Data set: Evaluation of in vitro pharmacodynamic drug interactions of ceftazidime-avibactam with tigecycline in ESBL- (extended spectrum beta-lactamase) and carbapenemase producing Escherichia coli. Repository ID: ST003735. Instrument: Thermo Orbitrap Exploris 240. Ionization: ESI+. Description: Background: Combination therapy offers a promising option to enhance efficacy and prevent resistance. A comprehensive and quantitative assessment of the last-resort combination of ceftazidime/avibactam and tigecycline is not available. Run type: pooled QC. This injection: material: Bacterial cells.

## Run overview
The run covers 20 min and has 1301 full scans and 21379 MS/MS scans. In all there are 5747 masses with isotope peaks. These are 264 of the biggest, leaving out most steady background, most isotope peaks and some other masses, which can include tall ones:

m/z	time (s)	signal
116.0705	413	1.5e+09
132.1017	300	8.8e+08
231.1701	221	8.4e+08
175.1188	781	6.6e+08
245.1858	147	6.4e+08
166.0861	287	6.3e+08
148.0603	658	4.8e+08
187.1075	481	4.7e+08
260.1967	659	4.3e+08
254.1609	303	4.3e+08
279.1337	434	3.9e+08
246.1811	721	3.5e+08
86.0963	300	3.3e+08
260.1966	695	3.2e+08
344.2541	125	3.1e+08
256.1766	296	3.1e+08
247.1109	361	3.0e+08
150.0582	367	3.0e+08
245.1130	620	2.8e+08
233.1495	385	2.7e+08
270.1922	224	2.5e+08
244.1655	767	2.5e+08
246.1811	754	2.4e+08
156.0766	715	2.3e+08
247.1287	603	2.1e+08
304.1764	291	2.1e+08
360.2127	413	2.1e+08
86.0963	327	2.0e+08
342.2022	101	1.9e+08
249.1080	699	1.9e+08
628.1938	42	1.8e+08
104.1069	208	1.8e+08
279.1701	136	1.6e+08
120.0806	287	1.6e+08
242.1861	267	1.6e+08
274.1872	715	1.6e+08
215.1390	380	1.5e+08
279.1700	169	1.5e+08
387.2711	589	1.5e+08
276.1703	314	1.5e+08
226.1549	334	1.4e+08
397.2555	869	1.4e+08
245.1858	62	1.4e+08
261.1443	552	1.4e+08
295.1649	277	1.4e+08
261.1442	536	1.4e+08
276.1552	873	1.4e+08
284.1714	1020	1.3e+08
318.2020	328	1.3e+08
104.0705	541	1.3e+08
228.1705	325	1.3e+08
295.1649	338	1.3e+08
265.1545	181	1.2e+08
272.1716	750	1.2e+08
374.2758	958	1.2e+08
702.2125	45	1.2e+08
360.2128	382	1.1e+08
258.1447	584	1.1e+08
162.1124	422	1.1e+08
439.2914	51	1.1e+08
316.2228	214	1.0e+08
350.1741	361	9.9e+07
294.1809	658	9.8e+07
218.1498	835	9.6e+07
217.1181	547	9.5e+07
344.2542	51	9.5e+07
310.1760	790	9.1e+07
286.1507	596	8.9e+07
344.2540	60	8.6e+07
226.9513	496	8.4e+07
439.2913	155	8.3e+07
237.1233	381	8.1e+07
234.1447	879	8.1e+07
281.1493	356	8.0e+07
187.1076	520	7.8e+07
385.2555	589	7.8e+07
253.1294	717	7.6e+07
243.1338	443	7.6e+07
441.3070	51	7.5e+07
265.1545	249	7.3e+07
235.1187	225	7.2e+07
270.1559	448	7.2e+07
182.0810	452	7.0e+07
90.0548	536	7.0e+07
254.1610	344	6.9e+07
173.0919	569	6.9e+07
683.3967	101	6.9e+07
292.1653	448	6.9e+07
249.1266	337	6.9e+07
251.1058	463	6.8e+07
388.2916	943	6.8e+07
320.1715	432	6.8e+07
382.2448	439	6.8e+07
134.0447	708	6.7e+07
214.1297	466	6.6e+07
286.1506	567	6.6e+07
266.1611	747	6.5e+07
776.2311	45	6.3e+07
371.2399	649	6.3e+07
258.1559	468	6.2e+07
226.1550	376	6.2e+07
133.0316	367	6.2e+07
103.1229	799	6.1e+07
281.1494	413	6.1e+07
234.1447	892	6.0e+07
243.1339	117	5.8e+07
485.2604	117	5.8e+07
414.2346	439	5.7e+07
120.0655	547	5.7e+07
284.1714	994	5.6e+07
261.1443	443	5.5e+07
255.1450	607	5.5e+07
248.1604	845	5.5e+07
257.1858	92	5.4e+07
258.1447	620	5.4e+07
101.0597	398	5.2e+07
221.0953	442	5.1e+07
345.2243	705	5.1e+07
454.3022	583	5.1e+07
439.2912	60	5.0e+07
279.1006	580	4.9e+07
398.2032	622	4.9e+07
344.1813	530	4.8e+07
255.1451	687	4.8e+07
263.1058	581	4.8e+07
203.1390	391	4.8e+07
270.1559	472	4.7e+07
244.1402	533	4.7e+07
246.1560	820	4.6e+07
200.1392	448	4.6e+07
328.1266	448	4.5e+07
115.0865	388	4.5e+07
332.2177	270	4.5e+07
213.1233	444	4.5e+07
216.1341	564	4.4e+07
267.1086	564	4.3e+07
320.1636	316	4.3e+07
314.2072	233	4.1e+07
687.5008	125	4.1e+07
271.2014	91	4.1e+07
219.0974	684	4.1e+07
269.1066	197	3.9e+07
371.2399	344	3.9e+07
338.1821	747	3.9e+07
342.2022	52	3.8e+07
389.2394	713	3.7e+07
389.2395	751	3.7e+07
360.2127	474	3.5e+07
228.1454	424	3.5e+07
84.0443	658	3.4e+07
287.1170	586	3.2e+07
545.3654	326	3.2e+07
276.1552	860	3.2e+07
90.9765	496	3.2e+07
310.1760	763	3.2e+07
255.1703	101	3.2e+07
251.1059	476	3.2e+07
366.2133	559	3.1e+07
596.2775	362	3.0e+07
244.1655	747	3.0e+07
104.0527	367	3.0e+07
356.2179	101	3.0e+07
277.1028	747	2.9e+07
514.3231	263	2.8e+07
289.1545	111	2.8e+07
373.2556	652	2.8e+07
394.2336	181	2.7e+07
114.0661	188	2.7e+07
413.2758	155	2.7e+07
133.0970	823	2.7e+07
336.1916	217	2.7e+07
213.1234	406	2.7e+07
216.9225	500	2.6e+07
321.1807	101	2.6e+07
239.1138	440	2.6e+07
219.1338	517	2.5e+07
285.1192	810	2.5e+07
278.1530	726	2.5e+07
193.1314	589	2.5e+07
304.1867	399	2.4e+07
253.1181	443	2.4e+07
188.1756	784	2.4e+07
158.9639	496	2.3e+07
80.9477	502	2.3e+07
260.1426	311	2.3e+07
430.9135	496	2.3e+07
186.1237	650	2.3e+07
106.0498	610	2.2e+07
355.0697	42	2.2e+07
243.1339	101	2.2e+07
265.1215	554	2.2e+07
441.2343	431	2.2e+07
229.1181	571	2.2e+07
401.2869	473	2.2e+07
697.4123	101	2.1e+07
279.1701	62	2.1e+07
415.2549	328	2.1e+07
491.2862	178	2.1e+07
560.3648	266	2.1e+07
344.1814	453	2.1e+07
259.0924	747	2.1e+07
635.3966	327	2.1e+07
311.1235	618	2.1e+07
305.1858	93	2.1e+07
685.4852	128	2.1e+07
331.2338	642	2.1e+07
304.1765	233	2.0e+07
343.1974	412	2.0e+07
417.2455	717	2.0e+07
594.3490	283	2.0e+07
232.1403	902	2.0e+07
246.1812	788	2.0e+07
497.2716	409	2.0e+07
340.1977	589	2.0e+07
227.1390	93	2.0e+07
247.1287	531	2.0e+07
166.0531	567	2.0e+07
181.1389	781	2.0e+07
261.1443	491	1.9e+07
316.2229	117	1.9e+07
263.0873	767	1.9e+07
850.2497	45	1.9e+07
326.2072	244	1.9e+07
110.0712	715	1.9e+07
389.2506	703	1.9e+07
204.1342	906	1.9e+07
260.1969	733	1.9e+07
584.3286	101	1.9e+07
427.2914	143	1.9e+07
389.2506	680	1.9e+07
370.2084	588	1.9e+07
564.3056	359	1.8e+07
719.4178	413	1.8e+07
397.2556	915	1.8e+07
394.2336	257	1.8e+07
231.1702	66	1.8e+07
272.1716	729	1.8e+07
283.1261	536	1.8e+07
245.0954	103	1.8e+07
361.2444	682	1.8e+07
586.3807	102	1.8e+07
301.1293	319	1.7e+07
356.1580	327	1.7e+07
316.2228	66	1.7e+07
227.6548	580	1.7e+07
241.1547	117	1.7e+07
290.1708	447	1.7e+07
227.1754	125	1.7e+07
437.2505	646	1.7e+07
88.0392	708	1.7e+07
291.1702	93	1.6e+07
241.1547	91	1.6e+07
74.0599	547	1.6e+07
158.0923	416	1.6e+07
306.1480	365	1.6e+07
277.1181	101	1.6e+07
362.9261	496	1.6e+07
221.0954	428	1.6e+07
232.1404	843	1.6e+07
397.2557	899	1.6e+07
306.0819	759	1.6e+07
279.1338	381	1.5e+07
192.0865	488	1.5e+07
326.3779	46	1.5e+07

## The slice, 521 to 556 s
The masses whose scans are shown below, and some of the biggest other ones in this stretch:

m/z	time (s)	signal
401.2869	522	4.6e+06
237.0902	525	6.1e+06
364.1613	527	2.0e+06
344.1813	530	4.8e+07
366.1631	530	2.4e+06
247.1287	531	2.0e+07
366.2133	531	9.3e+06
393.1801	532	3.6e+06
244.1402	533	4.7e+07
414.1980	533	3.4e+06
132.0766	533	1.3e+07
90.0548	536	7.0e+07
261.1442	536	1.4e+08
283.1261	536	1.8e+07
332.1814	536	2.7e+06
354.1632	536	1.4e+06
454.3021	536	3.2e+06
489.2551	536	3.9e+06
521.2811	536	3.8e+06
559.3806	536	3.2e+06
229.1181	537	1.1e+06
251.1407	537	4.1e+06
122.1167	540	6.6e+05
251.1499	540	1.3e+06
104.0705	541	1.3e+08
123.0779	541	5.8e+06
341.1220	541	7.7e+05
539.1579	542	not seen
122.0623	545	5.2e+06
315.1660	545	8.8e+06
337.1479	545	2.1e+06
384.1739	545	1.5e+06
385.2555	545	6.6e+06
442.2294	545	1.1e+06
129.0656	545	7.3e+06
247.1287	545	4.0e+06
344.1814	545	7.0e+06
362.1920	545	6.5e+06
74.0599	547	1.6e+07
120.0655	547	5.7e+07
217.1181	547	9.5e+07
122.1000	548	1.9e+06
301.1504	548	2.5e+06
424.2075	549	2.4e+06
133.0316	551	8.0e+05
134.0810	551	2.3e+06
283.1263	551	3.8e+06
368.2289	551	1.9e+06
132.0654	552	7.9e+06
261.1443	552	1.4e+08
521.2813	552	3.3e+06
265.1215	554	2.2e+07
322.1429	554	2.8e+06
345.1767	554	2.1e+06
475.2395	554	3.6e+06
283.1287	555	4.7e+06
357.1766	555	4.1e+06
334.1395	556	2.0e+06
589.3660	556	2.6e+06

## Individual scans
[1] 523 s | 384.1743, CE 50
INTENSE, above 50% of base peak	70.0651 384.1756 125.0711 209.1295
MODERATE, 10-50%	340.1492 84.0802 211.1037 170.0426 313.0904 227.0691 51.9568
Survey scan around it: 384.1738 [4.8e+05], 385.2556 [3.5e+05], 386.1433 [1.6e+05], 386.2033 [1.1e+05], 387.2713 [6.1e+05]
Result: Ion C15H27N3NaO7+, likely [M+Na]+ of C15H27N3O7; structure open. A better scan would help confirm this. Confidence 0.89.
Peak formulas, by exact mass:
- 70.0651 C4H8N+
- 84.0802 C5H10N+
- 125.0711 C6H9N2O+
- 170.0426 C5H9NNaO4+
- 384.1756 precursor

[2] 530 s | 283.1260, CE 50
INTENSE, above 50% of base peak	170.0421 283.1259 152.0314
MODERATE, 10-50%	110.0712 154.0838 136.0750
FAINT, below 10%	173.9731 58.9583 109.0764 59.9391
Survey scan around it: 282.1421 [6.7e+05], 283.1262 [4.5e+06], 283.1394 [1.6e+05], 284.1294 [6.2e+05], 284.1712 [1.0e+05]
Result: Ion C11H20N2NaO5+, likely [M+Na]+ of C11H20N2O5; structure open. Confidence 0.99.
Peak formulas, by exact mass:
- 109.0764 C6H9N2+
- 136.0750 C8H10NO+
- 152.0314 C5H7NNaO3+
- 154.0838 C6H13NNaO2+
- 170.0421 C5H9NNaO4+
- 283.1259 precursor

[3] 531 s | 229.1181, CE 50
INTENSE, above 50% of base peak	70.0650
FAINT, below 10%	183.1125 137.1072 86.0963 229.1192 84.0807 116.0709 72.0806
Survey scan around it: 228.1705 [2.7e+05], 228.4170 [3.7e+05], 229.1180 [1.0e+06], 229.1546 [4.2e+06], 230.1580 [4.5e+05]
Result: Ion C10H17N2O4+, likely [M+H]+ of C10H16N2O4; structure open. Confidence 0.94. Class: Carboxylic acids and derivatives.
Peak formulas, by exact mass:
- 70.0650 C4H8N+
- 137.1072 C8H13N2+
- 183.1125 C9H15N2O2+
- 229.1192 precursor

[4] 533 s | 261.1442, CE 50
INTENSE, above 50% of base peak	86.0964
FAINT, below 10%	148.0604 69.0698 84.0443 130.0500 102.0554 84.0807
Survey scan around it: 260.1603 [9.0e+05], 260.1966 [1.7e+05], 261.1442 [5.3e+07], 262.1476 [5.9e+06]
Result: Appears at about the same time as scan 2, and the two masses fit one molecule, C11H20N2O5, as [M+Na]+ there and [M+H]+ here. Leu-Glu, C11H20N2O5, [M+H]+, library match (level 2). SMILES CC(C)CC(N)C(=O)NC(CCC(=O)O)C(=O)O Alternative with the same formula: Isoleucylglutamate (CCC(C)C(N)C(=O)NC(CCC(=O)O)C(=O)O).
Peak formulas, by exact mass:
- 69.0698 C5H9+
- 84.0443 C4H6NO+
- 84.0807 C5H10N+
- 86.0964 C5H12N+
- 102.0554 C4H8NO2+
- 130.0500 C5H8NO3+
- 148.0604 C5H10NO4+

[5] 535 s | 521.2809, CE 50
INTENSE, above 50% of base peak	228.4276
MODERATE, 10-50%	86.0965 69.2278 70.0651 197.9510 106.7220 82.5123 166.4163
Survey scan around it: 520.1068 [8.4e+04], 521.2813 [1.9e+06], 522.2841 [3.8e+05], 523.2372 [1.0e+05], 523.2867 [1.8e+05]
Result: Elutes with scan 4, and the two masses fit one molecule, C11H20N2O5, as [M+H]+ there and [2M+H]+ here. That would make the ion C22H41N4O10+.

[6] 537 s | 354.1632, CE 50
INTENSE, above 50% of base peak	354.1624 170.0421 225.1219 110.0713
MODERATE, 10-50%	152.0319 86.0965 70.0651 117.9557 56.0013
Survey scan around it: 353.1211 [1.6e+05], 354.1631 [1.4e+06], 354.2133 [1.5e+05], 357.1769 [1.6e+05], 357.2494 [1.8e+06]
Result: Ion C14H25N3NaO6+, likely [M+Na]+ of C14H25N3O6; structure open. Confidence 0.96.
Peak formulas, by exact mass:
- 70.0651 C4H8N+
- 86.0965 C5H12N+
- 110.0713 C5H8N3+
- 152.0319 C5H7NNaO3+
- 170.0421 C5H9NNaO4+
- 354.1624 precursor

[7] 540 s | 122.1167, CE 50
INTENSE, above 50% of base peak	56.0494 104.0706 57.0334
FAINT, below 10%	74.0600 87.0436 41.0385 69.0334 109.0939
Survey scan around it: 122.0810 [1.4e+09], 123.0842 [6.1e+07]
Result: No confident match or formula. The spectrum may be mixed.

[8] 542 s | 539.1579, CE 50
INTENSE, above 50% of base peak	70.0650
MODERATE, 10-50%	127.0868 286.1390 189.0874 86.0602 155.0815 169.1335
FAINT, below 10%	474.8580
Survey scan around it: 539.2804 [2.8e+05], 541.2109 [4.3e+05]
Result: By mass alone: 169.1335 C9H17N2O+, 155.0815 C7H11N2O2+, 127.0868 C6H11N2O+, 86.0602 C4H8NO+, 70.0650 C4H8N+. Often a marker: 70.0650 (proline immonium); isomers are possible. Tentative formulas, best first: C17H27N6O14+ 0.31.

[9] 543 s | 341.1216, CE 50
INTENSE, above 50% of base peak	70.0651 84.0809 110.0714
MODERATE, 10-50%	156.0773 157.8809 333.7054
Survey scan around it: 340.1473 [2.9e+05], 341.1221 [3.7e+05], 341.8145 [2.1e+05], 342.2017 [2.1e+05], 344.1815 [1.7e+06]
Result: By mass alone: 110.0714 C5H8N3+, 84.0809 C5H10N+, 70.0651 C4H8N+. Often a marker: 110.0714 (histidine immonium), 84.0809 (lysine or pipecolate immonium), 70.0651 (proline immonium); isomers are possible.

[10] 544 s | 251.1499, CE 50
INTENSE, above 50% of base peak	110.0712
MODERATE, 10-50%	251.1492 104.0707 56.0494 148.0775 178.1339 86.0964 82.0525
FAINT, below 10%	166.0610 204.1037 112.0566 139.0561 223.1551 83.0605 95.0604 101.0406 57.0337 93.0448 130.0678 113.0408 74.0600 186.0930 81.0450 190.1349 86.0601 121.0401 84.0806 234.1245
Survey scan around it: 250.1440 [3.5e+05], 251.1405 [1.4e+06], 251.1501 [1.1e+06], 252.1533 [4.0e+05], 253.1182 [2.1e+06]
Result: By mass alone: 110.0712 C5H8N3+, 104.0707 C4H10NO2+, 95.0604 C5H7N2+, 86.0964 C5H12N+, 83.0605 C4H7N2+, 57.0337 C3H5O+, 56.0494 C3H6N+. Often a marker: 110.0712 (histidine immonium), 86.0964 (leucine or isoleucine immonium); isomers are possible. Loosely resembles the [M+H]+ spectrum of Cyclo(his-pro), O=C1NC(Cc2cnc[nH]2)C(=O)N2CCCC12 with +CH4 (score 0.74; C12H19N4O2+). The spectrum may be mixed.

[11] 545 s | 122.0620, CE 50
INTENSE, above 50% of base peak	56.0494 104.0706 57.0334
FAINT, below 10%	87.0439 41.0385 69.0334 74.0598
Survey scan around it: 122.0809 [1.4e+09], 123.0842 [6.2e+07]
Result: No annotation. The spectrum may be mixed.

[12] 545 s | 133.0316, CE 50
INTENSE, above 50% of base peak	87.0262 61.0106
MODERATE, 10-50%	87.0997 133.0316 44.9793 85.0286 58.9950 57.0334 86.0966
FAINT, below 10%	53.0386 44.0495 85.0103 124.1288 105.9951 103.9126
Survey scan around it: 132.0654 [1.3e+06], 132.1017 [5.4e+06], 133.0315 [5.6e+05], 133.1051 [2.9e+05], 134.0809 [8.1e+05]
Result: Mass differences fit CH2O2 to 87.0262, CH4S to 85.0286. By mass alone: 85.0286 C4H5O2+, 57.0334 C3H5O+, 53.0386 C4H5+.

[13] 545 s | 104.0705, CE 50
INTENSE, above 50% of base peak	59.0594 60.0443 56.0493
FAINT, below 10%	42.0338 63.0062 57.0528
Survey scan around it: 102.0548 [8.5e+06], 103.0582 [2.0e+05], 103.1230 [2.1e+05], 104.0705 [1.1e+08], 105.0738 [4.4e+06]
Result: Ion C4H10NO2+, likely [M+H]+ of C4H9NO2; structure open. Confidence 0.71.
Peak formulas, by exact mass:
- 42.0338 C2H4N+
- 56.0493 C3H6N+
- 60.0443 C2H6NO+

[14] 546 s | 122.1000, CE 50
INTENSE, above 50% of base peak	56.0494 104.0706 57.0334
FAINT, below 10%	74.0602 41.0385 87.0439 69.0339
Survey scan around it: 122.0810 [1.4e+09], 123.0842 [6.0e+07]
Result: No confident match or formula. The spectrum may be mixed.

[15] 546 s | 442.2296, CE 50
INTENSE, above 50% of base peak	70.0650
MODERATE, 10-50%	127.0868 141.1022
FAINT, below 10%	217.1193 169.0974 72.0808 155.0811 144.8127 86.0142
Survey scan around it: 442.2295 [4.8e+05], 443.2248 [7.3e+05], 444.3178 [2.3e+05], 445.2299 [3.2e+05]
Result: Ion C19H32N5O7+, likely [M+H]+ of C19H31N5O7; structure open. Confidence 0.99.
Possible structures for C19H31N5O7 [M+H]+ (probability):
- CC(NC(=O)C1CCCN1C(=O)CN)C(=O)N1CCCC1C(=O)NC(C(=O)O)C(C)O 0.21
- CC(N)C(=O)N1CCCC1C(=O)NCC(=O)N1CCCC1C(=O)NC(C(=O)O)C(C)O (in silico) 0.14
- CC(NC(=O)C1CCCN1C(=O)C1CCCN1C(=O)CN)C(=O)NC(C(=O)O)C(C)O 0.04
- something else 0.61
Peak formulas, by exact mass:
- 70.0650 C4H8N+
- 72.0808 C4H10N+
- 127.0868 C6H11N2O+
- 141.1022 C7H13N2O+
- 155.0811 C7H11N2O2+
- 169.0974 C8H13N2O2+

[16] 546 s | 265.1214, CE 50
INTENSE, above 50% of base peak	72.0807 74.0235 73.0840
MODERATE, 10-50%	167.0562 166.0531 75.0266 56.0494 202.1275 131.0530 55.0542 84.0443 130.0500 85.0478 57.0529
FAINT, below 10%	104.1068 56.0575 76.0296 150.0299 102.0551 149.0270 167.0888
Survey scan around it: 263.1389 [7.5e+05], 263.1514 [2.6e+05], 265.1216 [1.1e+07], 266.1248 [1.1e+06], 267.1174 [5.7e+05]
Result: Tentatively CC(C)C(N)C(=O)NC(CC[S+](C)[O-])C(=O)O or a related isomer (C10H20N2O4S, [M+H]+). Confidence 0.60.
Peak formulas, by exact mass:
- 55.0542 C4H7+
- 56.0494 C3H6N+
- 72.0807 C4H10N+
- 74.0235 C2H4NO2+
- 84.0443 C4H6NO+
- 102.0551 C4H8NO2+
- 104.1068 C5H14NO+
- 130.0500 C5H8NO3+
- 131.0530 C6H11OS+
- 149.0270 C5H9O3S+
- 166.0531 C5H12NO3S+

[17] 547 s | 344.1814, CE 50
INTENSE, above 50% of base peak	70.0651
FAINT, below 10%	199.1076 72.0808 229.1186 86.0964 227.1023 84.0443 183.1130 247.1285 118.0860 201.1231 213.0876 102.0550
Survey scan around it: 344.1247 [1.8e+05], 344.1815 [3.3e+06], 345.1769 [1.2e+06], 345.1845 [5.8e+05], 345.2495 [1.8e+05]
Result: Tentatively Pro-Glu-Val, CC(C)C(NC(=O)C(CCC(=O)O)NC(=O)C1CCCN1)C(=O)O or a related isomer (C15H25N3O6, [M+H]+). Confidence 0.53.
Possible structures for C15H25N3O6 [M+H]+ (probability):
- Pro-Glu-Val, CC(C)C(NC(=O)C(CCC(=O)O)NC(=O)C1CCCN1)C(=O)O 0.45
- something else 0.55
Peak formulas, by exact mass:
- 70.0651 C4H8N+
- 199.1076 C9H15N2O3+

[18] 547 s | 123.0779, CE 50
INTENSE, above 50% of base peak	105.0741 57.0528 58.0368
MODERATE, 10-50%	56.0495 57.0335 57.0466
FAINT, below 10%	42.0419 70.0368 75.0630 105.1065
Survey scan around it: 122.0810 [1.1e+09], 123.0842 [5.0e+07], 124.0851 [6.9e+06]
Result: By mass alone: 57.0335 C3H5O+, 56.0495 C3H6N+. The spectrum may be mixed.

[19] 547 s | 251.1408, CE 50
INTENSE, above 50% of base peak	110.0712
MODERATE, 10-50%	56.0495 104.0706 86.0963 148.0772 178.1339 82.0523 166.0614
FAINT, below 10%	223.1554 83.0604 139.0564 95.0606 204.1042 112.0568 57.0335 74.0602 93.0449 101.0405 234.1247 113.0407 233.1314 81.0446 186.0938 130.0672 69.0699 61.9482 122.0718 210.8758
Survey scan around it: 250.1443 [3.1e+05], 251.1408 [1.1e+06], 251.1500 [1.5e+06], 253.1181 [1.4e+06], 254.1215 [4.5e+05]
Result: By mass alone: 104.0706 C4H10NO2+, 95.0606 C5H7N2+, 86.0963 C5H12N+, 83.0604 C4H7N2+, 57.0335 C3H5O+, 56.0495 C3H6N+. Often a marker: 86.0963 (leucine or isoleucine immonium); isomers are possible. The spectrum may be mixed.

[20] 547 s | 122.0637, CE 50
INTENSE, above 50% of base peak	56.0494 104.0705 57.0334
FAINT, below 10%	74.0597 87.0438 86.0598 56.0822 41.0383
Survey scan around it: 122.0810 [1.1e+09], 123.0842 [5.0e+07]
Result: Ion formula probably C4H12NOS+. Another ion of the same compound would help confirm this. Confidence 0.61. The spectrum may be mixed.
Peak formulas, by exact mass:
- 56.0494 C3H6N+
- 57.0334 C3H5O+
- 74.0597 C3H8NO+
- 86.0598 C4H8NO+

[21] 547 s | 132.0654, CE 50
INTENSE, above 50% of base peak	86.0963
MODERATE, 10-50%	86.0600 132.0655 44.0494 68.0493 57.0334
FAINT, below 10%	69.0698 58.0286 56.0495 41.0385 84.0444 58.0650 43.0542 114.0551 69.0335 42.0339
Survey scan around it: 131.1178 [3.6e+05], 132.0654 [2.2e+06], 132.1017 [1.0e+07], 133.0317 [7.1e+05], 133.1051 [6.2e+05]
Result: The ion is C5H10NO3+. Much of the strong signal is not assigned to this ion. The spectrum may be mixed.

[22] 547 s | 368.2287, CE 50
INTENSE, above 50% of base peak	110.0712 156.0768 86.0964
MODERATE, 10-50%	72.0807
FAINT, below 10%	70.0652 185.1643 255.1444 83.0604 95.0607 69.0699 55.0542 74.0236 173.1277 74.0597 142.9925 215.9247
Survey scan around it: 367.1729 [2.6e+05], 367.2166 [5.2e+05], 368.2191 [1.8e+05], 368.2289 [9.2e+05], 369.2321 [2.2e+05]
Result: Ion C17H30N5O4+, likely [M+H]+ of C17H29N5O4; structure open. Confidence 1.00. Class: Polypeptides.
Peak formulas, by exact mass:
- 55.0542 C4H7+
- 69.0699 C5H9+
- 70.0652 C4H8N+
- 72.0807 C4H10N+
- 74.0236 C2H4NO2+
- 83.0604 C4H7N2+
- 86.0964 C5H12N+
- 95.0607 C5H7N2+
- 110.0712 C5H8N3+
- 156.0768 C6H10N3O2+
- 185.1643 C10H21N2O+
- 255.1444 C11H19N4O3+

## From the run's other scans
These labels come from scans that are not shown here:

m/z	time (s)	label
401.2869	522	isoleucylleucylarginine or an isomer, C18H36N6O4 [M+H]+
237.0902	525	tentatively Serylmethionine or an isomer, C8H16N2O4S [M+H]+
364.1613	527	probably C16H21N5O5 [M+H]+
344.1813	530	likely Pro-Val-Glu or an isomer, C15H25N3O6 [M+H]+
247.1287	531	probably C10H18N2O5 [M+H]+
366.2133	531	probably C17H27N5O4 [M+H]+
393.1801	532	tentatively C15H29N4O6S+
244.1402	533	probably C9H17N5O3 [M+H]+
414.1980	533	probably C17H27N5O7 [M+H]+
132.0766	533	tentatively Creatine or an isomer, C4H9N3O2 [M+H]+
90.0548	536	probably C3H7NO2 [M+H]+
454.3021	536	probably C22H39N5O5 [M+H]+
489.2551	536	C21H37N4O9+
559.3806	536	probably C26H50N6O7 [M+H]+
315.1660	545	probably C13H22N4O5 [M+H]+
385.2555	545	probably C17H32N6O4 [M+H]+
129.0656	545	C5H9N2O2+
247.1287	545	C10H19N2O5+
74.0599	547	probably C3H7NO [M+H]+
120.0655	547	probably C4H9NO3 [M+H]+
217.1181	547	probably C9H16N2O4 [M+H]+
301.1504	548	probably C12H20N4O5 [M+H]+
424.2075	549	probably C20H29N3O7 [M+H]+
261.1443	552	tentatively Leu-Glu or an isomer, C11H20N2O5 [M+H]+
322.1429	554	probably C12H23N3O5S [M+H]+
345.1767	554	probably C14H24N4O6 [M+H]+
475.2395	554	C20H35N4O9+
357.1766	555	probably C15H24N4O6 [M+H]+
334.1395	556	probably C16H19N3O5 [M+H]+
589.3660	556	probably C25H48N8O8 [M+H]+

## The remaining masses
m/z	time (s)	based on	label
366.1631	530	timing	probably [M+Na]+ of the molecule that gives 344.1813 (likely Pro-Val-Glu or an isomer)
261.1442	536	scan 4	putatively Leu-Glu or an isomer, C11H20N2O5 [M+H]+
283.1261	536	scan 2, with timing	probably [M+Na]+ of the molecule that gives 261.1442 (putatively Leu-Glu or an isomer)
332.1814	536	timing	probably [M+H]+ of the molecule that gives 354.1632 (C14H25N3O6)
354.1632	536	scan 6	probably C14H25N3O6 [M+Na]+
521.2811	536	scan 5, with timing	probably [2M+H]+ of the molecule that gives 261.1442 (putatively Leu-Glu or an isomer)
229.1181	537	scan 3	probably C10H16N2O4 [M+H]+
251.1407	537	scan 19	no label
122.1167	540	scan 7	no label
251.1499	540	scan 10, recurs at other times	no label (perhaps background, or a peak's tail)
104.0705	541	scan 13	probably C4H9NO2 [M+H]+
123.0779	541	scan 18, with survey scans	probably an isotope peak of 122.0809
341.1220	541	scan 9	no label
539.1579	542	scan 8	no label
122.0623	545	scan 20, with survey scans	probably an isotope peak of 120.0655, and not the ion that its scan alone suggests
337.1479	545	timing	probably [M+Na]+ of the molecule that gives 315.1660 (C13H22N4O5)
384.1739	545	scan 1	probably C15H27N3O7 [M+Na]+
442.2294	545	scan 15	probably C19H31N5O7 [M+H]+
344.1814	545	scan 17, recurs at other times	tentatively Pro-Glu-Val or an isomer, C15H25N3O6 [M+H]+ (perhaps background, or a peak's tail)
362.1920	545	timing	probably [M+H]+ of the molecule that gives 384.1739 (C15H27N3O7)
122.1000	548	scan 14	no label
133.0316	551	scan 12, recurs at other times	no label (perhaps background, or a peak's tail)
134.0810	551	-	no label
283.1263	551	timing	probably [M+Na]+ of the molecule that gives 261.1443 (tentatively Leu-Glu or an isomer)
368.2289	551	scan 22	probably C17H29N5O4 [M+H]+
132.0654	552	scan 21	probably C5H10NO3+ (the spectrum may be mixed)
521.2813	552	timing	probably [2M+H]+ of the molecule that gives 261.1443 (tentatively Leu-Glu or an isomer)
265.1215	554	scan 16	tentatively CC(C)C(N)C(=O)NC(CC[S+](C)[O-])C(=O)O or an isomer, C10H20N2O4S [M+H]+
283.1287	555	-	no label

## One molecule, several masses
- At 530 s, 2 masses probably come from one molecule, likely Pro-Val-Glu or an isomer (C15H25N3O6): 344.1813 [M+H]+ and 366.1631 [M+Na]+.
- At 536 s, 3 masses probably come from one molecule, putatively Leu-Glu or an isomer (C11H20N2O5): 261.1442 [M+H]+, 283.1261 [M+Na]+ and 521.2811 [2M+H]+.
- At 536 s, 2 masses probably come from one molecule, C14H25N3O6: 354.1632 [M+Na]+ and 332.1814 [M+H]+.
- At 545 s, 2 masses probably come from one molecule, C15H27N3O7: 384.1739 [M+Na]+ and 362.1920 [M+H]+.
- At 545 s, 2 masses probably come from one molecule, C13H22N4O5: 315.1660 [M+H]+ and 337.1479 [M+Na]+.
- At 552 s, 3 masses probably come from one molecule, tentatively Leu-Glu or an isomer (C11H20N2O5): 261.1443 [M+H]+, 283.1263 [M+Na]+ and 521.2813 [2M+H]+.